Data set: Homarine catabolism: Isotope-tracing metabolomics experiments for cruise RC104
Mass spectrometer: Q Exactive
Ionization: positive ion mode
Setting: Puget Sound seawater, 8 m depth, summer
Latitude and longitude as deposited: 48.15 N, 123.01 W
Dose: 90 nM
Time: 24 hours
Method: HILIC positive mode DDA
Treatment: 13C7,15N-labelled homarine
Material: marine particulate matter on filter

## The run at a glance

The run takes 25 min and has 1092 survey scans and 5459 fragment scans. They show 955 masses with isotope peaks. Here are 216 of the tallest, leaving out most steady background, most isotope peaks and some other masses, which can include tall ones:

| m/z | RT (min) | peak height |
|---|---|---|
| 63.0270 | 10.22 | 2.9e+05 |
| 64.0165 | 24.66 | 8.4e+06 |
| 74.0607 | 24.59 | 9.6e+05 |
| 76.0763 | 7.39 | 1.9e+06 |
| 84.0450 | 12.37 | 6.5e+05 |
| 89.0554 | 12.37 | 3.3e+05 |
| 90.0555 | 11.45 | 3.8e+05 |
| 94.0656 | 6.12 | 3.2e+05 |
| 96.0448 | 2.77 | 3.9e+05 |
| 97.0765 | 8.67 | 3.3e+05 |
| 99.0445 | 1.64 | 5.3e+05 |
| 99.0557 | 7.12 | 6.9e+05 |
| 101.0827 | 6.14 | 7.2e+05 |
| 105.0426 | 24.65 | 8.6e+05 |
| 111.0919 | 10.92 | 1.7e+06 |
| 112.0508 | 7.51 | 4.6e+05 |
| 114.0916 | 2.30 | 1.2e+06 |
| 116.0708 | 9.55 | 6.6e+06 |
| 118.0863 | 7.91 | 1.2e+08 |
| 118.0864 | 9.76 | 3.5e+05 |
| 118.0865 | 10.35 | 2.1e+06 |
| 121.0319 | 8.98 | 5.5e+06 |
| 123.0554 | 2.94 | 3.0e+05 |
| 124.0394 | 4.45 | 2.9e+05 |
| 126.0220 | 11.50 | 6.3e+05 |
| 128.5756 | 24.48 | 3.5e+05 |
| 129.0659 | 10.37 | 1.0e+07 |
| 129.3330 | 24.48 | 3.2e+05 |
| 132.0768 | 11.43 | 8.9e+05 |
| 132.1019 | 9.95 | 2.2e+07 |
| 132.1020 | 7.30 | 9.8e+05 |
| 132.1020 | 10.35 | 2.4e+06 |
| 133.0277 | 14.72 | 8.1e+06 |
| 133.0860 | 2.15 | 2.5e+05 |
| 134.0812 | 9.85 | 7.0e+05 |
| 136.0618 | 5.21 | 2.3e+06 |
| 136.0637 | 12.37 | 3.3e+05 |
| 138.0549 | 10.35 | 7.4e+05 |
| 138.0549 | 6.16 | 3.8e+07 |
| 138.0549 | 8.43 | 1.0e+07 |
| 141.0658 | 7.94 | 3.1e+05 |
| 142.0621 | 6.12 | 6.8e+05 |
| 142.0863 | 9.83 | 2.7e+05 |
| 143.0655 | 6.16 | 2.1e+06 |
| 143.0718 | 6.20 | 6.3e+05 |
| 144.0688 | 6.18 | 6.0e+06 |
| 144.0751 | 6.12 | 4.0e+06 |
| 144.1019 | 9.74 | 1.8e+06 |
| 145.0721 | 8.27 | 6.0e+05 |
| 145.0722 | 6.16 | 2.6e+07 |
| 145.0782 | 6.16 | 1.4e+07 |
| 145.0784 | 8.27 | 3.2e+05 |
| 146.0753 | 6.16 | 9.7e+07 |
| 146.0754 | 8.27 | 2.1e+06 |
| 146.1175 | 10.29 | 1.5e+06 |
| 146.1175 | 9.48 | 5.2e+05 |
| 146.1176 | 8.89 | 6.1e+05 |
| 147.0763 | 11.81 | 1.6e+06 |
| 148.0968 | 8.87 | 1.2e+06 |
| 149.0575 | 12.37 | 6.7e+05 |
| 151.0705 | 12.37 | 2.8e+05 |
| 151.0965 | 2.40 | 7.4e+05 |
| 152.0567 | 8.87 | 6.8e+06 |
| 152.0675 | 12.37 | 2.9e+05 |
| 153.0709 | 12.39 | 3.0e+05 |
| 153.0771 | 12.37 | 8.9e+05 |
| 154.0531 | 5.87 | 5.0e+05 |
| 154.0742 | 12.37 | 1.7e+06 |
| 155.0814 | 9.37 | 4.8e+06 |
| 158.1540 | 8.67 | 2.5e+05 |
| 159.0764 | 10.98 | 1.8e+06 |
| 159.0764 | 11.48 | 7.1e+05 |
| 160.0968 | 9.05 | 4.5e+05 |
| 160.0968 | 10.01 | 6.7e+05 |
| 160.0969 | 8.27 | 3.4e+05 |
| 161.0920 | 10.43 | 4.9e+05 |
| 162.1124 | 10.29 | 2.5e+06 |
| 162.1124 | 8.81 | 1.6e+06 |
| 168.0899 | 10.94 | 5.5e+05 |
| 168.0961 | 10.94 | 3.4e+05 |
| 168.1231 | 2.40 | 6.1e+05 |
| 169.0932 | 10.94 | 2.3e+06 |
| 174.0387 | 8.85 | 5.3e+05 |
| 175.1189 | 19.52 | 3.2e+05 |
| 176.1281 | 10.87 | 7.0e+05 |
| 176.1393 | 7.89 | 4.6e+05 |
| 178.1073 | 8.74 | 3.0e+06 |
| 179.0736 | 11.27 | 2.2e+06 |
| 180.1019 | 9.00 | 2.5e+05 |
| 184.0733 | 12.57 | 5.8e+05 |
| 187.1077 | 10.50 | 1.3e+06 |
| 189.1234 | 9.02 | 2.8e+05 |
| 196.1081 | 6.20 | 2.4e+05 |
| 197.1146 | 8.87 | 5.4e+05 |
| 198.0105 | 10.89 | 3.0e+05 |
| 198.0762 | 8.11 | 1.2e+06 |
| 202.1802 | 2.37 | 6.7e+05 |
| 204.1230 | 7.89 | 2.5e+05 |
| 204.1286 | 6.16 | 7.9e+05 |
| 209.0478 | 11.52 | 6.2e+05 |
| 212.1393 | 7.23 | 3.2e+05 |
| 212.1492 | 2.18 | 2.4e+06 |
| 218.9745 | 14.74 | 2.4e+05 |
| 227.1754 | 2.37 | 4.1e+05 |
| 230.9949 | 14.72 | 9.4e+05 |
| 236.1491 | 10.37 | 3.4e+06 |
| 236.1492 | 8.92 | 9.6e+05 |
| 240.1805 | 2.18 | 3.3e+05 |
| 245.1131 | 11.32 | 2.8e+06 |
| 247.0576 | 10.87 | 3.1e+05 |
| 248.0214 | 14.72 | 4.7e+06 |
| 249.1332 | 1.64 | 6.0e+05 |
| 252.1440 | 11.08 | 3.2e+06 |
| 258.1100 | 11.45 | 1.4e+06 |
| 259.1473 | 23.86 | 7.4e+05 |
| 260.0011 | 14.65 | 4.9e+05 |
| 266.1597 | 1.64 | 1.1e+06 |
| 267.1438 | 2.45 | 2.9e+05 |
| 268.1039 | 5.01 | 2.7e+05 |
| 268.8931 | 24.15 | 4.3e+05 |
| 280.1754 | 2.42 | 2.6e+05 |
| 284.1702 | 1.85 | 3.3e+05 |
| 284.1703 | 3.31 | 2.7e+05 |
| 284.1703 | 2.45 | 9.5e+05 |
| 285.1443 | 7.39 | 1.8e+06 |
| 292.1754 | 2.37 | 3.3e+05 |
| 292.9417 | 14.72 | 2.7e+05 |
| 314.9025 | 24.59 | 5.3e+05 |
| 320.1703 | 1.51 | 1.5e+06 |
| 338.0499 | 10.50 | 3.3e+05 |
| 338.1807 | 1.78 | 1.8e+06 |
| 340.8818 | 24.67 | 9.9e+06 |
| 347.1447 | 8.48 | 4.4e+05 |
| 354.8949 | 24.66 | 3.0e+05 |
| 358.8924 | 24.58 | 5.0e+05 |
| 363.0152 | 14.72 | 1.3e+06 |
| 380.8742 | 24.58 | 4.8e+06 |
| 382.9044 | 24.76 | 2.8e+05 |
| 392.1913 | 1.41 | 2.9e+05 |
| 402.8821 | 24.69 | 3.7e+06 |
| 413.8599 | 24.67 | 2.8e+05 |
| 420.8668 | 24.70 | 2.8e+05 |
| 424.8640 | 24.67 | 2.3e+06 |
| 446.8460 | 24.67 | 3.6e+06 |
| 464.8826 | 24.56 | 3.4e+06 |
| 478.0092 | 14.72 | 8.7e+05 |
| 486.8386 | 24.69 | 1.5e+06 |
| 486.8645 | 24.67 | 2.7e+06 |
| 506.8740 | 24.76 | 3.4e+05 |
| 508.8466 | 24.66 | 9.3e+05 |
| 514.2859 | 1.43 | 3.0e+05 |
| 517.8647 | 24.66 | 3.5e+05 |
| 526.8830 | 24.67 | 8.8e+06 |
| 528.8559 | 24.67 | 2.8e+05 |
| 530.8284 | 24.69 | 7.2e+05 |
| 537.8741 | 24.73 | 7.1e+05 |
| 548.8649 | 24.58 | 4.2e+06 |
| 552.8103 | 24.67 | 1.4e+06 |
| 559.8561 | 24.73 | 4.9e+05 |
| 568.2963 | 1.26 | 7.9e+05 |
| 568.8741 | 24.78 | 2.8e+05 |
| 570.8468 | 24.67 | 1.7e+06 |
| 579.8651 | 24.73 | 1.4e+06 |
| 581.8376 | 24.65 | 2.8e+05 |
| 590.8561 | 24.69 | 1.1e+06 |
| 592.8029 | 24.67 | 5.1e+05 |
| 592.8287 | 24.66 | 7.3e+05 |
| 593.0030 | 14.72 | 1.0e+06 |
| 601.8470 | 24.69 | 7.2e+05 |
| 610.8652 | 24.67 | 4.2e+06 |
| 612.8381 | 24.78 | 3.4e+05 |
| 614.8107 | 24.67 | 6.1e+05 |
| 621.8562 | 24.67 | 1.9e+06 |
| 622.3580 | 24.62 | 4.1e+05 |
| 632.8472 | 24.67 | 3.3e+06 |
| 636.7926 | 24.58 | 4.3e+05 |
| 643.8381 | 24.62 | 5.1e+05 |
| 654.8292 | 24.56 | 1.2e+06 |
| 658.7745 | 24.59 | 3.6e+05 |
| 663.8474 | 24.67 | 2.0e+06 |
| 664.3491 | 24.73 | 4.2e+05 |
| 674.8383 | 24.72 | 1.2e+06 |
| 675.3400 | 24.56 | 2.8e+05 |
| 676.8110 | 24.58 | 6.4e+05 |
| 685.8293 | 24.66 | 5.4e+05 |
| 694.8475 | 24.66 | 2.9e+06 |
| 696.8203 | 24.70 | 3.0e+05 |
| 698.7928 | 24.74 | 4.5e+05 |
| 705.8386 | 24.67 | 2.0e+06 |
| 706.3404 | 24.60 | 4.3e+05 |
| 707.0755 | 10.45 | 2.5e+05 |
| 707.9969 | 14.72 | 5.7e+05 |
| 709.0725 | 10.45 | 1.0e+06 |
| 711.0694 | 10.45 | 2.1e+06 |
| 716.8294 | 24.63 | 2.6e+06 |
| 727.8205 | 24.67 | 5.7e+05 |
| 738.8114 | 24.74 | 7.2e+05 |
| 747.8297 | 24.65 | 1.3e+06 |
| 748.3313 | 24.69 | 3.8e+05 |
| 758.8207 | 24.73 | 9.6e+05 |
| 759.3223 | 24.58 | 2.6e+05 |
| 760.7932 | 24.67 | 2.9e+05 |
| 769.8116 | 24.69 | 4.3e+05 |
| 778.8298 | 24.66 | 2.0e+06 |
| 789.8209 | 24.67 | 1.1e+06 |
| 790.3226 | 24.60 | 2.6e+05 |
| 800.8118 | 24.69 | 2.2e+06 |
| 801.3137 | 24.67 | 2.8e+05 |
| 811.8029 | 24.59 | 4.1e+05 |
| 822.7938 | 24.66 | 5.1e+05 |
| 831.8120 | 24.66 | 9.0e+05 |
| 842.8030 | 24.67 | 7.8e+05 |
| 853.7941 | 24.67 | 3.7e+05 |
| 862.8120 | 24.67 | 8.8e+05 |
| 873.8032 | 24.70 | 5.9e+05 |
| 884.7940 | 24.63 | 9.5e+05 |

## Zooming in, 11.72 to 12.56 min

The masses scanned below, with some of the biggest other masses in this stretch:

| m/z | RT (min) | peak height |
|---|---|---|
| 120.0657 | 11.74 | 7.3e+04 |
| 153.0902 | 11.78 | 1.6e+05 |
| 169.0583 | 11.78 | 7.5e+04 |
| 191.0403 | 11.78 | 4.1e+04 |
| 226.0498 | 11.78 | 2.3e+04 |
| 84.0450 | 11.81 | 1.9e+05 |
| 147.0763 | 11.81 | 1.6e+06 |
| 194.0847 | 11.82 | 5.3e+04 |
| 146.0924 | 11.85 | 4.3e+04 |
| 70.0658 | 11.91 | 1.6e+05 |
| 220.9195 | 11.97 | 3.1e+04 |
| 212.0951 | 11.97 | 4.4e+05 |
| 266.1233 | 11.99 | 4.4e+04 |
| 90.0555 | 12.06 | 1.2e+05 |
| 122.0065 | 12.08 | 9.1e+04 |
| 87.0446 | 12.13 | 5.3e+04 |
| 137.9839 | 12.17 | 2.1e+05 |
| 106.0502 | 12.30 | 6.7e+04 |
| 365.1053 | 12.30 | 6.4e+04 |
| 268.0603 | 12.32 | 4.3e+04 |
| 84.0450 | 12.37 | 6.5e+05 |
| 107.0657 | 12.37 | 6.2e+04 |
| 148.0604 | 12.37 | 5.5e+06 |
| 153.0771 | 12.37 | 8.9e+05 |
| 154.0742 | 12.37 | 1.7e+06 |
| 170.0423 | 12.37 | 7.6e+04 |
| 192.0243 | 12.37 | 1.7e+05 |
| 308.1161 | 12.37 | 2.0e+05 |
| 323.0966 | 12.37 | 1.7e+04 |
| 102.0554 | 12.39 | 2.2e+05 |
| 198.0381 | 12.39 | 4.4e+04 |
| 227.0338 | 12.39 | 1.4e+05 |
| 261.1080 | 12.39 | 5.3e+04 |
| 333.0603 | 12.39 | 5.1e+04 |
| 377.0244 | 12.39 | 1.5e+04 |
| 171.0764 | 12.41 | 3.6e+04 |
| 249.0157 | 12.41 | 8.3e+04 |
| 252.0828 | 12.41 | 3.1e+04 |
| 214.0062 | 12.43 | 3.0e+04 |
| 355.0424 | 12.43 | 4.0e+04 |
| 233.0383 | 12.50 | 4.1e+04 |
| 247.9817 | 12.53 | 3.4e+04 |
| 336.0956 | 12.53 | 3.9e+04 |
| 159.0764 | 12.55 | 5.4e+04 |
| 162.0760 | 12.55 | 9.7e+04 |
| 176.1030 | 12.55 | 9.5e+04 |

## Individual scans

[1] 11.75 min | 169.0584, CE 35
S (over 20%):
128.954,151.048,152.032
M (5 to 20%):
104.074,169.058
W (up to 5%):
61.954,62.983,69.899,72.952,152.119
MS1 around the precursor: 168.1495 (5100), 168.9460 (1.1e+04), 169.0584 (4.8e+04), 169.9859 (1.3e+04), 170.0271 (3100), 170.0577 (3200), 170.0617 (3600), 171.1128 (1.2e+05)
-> Likely Glutamine, NC(=O)CCC(N)C(=O)O (C5H10N2O3, [M+Na]+).

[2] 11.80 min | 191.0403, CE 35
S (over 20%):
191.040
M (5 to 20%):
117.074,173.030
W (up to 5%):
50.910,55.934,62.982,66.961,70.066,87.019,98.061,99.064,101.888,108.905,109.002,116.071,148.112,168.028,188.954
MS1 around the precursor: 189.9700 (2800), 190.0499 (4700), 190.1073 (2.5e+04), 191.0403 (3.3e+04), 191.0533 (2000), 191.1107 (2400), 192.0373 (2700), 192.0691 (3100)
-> Elutes with scan 1, and the two masses fit one molecule, C5H10N2O3, as [M+Na]+ there and [M+2Na-H]+ here. From this scan alone: Mass differences fit H2O to 173.030.

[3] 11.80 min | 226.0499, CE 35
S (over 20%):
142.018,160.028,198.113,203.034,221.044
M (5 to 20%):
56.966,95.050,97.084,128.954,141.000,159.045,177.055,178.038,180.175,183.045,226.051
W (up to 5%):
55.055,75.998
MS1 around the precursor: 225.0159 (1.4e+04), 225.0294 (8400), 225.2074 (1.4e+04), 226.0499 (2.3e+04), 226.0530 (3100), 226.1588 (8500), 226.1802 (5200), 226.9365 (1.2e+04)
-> Likely calcium adduct ion: CaC7H12N3O3+.

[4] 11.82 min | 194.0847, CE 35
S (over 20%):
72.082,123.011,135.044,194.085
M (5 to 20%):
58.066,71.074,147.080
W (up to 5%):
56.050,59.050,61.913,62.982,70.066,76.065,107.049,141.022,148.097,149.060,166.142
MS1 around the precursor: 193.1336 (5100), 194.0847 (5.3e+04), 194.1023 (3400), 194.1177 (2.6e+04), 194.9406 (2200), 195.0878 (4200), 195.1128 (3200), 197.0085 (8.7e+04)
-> Best ion formula, uncertain: C7H16NO3S+.
Peak formulas, by exact mass:
  58.066: C3H8N+
  59.050: C3H7O+
  72.082: C4H10N+
  123.011: C3H7O3S+ (loss of C4H9N)
  148.097: C6H14NO3+ (loss of CH2S)
  194.085: precursor

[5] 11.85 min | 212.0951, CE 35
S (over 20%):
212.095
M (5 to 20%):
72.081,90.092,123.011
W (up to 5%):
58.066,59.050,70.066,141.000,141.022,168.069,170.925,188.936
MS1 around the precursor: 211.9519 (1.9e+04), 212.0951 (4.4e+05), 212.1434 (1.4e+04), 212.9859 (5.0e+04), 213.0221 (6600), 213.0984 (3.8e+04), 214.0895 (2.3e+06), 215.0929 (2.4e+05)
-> The ion is C7H18NO4S+. Class: Organic sulfonic acids and derivatives.
Peak formulas, by exact mass:
  58.066: C3H8N+
  59.050: C3H7O+
  70.066: C4H8N+
  72.081: C4H10N+
  90.092: C4H12NO+
  123.011: C3H7O3S+ (loss of C4H11NO)
  141.022: C3H9O4S+ (loss of C4H9N)
  168.069: C5H14NO3S+ (loss of C2H4O)
  212.095: precursor

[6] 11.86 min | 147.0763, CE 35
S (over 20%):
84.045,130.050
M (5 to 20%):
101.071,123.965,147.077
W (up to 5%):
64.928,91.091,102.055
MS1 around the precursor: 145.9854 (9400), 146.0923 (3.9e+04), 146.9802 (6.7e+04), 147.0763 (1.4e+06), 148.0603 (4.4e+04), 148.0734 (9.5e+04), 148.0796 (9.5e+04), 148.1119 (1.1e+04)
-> Appears at about the same time as scan 1, and the two masses fit one molecule, C5H10N2O3, as [M+Na]+ there and [M+H]+ here. Neutral formula C5H10N2O3 ([M+H]+); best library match Glutamine, SMILES C(CC(N)C(=O)O)C(=N)O. (Organic acids and derivatives / Carboxylic acids and derivatives).
Peak formulas, by exact mass:
  84.045: C4H6NO+ (loss of CH5NO2)
  101.071: C4H9N2O+ (loss of CH2O2)
  102.055: C4H8NO2+ (loss of CH3NO)
  130.050: C5H8NO3+ (loss of NH3)
  147.077: precursor

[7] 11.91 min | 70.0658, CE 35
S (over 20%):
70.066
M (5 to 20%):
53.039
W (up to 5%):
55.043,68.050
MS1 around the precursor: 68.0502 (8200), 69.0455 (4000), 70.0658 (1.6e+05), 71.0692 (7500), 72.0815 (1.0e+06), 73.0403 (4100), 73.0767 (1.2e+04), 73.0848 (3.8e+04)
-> Best ion formula, uncertain: C4H8N+.
Peak formulas, by exact mass:
  53.039: C4H5+ (loss of NH3)
  70.066: precursor

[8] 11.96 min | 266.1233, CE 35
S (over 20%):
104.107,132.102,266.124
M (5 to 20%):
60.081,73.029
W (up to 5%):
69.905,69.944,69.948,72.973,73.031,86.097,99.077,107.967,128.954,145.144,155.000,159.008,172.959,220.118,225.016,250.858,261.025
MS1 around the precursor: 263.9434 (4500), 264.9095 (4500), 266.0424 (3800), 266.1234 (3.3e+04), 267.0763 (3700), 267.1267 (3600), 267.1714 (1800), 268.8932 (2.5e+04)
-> Likely formula C10H20NO7 ([M]+, ion C10H20NO7+).
Possible structures for C10H20NO7 [M]+ (probability):
  C[N+](C)(C)CCOC(=O)C(O)C(O)C(O)C(=O)O (in silico) 21%
  none of these 79%
Peak formulas, by exact mass:
  60.081: C3H10N+
  73.029: C3H5O2+
  86.097: C5H12N+
  104.107: C5H14NO+
  132.102: C6H14NO2+
  266.124: precursor

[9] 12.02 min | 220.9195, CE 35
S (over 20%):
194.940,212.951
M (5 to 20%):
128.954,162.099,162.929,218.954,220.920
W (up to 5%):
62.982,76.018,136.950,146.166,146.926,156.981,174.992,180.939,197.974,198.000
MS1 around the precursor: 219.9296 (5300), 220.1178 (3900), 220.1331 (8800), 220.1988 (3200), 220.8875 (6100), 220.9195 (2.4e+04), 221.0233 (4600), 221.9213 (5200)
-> Reads as inorganic or metal-containing ion.

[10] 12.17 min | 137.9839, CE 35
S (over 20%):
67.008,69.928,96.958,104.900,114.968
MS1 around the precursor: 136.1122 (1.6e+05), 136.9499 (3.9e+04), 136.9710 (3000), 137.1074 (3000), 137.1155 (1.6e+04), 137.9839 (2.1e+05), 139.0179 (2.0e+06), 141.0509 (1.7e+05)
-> Reads as inorganic or metal-containing ion.

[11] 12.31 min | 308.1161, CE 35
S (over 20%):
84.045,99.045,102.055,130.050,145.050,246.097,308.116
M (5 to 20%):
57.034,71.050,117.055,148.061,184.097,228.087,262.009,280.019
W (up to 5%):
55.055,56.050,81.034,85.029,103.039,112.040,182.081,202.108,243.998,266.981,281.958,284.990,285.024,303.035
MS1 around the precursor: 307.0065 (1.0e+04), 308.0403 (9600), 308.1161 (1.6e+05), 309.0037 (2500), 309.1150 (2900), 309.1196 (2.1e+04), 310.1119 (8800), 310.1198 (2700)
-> Ranked ion formulas (unconfirmed): C12H22NO6S+, score 0.90. Top candidate: [M+H]+ of C12H21NO6S. Under C12H22NO6S+: fragment formulas: 246.097 C10H16NO6+, 228.087 C10H14NO5+, 184.097 C9H14NO3+, 148.061 C5H10NO4+, 145.050 C6H9O4+, 130.050 C5H8NO3+, 117.055 C5H9O3+, 102.055 C4H8NO2+, 99.045 C5H7O2+, 84.045 C4H6NO+, 71.050 C4H7O+, 57.034 C3H5O+.

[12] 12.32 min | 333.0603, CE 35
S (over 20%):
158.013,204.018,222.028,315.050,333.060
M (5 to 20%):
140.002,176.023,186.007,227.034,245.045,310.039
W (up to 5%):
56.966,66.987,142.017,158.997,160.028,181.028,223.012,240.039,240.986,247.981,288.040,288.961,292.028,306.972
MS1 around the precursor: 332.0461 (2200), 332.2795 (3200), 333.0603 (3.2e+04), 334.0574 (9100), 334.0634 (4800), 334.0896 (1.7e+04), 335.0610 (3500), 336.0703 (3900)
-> Reads as metal adduct ion.

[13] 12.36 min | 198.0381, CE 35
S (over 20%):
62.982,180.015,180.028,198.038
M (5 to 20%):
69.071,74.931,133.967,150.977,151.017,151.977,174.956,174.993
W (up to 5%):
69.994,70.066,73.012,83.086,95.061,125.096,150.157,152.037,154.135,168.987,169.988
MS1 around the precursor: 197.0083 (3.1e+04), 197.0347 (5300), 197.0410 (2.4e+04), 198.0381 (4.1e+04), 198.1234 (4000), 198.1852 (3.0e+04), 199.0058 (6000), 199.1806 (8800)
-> Mass differences fit H2O to 180.028. Fragments with one fitting formula: 70.066 C4H8N+. The spectrum may be mixed.

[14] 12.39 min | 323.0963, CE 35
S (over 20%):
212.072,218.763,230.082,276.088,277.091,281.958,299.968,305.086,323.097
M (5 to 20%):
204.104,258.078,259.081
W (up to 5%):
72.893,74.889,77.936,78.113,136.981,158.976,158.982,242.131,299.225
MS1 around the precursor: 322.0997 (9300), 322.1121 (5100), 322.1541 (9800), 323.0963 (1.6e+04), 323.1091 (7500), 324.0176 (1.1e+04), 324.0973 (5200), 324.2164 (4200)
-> Mass differences fit H2O to 305.086, CH2O2 to 277.091, CH2O2 + H2O to 259.081.

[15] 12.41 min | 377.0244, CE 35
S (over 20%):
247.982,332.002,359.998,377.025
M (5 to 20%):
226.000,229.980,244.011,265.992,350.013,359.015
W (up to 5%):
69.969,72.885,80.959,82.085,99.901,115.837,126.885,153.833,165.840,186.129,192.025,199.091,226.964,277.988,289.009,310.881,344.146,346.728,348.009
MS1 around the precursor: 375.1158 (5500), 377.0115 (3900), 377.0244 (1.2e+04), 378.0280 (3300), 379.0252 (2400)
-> Mass differences fit H2O to 359.015, C5H7NO3 to 247.982.

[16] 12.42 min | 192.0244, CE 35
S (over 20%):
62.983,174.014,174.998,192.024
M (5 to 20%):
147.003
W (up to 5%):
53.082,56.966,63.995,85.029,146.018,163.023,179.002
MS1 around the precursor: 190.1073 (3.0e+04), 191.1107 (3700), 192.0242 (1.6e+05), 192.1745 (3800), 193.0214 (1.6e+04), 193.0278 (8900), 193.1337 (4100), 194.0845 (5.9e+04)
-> Mass differences fit NH3 to 174.998, H2O to 174.014, CH3NO to 147.003, C5H7NO3 to 62.983.

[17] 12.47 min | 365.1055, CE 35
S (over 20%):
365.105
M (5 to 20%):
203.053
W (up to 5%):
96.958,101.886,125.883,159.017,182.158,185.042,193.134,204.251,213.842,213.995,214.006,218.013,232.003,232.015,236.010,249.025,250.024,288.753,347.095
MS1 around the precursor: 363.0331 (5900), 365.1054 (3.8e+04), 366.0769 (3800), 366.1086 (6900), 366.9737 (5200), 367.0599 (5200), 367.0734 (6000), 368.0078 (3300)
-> The ion is C12H22NaO11+.

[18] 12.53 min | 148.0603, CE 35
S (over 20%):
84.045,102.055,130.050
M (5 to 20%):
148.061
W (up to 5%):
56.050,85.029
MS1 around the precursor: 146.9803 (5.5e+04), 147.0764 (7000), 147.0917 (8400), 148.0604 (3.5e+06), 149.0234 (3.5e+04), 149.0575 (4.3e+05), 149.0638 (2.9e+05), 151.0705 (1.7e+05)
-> Level 2: glutamic acid | C5H9NO4 | [M+H]+ | NC(CCC(=O)O)C(=O)O.
Peak formulas, by exact mass:
  56.050: C3H6N+ (loss of C2H4O4)
  84.045: C4H6NO+ (loss of CH2O2 + H2O)
  85.029: C4H5O2+ (loss of CH5NO2)
  102.055: C4H8NO2+ (loss of CH2O2)
  130.050: C5H8NO3+ (loss of H2O)
  148.061: precursor

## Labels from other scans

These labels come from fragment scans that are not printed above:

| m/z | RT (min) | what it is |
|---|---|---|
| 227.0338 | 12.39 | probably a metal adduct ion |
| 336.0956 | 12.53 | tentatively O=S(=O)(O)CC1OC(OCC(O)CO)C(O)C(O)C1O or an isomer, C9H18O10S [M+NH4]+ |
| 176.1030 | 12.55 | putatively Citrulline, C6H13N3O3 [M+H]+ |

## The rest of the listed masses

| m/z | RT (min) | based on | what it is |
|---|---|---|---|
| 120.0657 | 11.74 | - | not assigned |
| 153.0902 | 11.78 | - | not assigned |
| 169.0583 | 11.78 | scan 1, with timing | probably [M+Na]+ of the molecule that gives 147.0763 (putatively Glutamine) |
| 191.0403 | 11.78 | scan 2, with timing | probably [M+2Na-H]+ of the molecule that gives 147.0763 (putatively Glutamine) |
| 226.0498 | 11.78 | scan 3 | probably a calcium adduct ion |
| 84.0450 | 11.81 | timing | probably an in-source fragment of the molecule that gives 147.0763 (putatively Glutamine) |
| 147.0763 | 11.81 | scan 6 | putatively Glutamine, C5H10N2O3 [M+H]+ |
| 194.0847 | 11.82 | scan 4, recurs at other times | tentatively C7H16NO3S+ (perhaps background, or a peak's tail) |
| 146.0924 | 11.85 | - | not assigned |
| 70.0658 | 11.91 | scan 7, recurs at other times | tentatively C4H8N+ (perhaps background, or a peak's tail) |
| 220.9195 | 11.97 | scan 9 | probably an inorganic or metal-containing ion |
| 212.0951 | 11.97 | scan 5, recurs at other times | C7H18NO4S+ (perhaps background, or a peak's tail) |
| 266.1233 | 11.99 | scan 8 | probably C10H20NO7 [M]+ |
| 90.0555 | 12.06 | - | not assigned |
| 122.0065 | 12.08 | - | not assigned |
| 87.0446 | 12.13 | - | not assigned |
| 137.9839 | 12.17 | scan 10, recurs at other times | probably an inorganic or metal-containing ion (perhaps background, or a peak's tail) |
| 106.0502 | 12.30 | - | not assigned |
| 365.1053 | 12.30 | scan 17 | probably C12H22NaO11+ |
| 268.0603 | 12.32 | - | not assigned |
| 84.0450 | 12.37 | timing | probably an in-source fragment of the molecule that gives 148.0604 (putatively glutamic acid) |
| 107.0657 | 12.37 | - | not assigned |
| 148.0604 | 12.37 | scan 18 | putatively glutamic acid, C5H9NO4 [M+H]+ |
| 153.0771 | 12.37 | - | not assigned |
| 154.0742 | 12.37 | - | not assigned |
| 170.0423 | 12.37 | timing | probably [M+Na]+ of the molecule that gives 148.0604 (putatively glutamic acid) |
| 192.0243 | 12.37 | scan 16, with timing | probably [M+2Na-H]+ of the molecule that gives 148.0604 (putatively glutamic acid) |
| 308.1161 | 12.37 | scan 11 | not assigned |
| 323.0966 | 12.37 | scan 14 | not assigned |
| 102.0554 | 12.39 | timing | probably an in-source fragment of the molecule that gives 148.0604 (putatively glutamic acid) |
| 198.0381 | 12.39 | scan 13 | not assigned |
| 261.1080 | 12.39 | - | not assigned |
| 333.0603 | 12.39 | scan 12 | probably a metal adduct ion |
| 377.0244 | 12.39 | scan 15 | not assigned |
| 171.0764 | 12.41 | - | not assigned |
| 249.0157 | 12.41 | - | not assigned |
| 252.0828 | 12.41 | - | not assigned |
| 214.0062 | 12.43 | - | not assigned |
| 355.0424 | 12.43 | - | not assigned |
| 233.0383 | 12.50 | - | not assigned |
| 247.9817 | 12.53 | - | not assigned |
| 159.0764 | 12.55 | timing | probably [M+H-NH3]+ of the molecule that gives 176.1030 (putatively Citrulline) |
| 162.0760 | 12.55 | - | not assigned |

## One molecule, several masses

- At 11.81 min, 4 masses probably come from one molecule, putatively Glutamine (C5H10N2O3): 147.0763 [M+H]+, 169.0583 [M+Na]+, 191.0403 [M+2Na-H]+ and 84.0450 fragment.
- At 12.37 min, 5 masses probably come from one molecule, putatively glutamic acid (C5H9NO4): 148.0604 [M+H]+, 170.0423 [M+Na]+, 192.0243 [M+2Na-H]+, 84.0450 fragment and 102.0554 fragment.
- At 12.55 min, 2 masses probably come from one molecule, putatively Citrulline (C6H13N3O3): 176.1030 [M+H]+ and 159.0764 [M+H-NH3]+.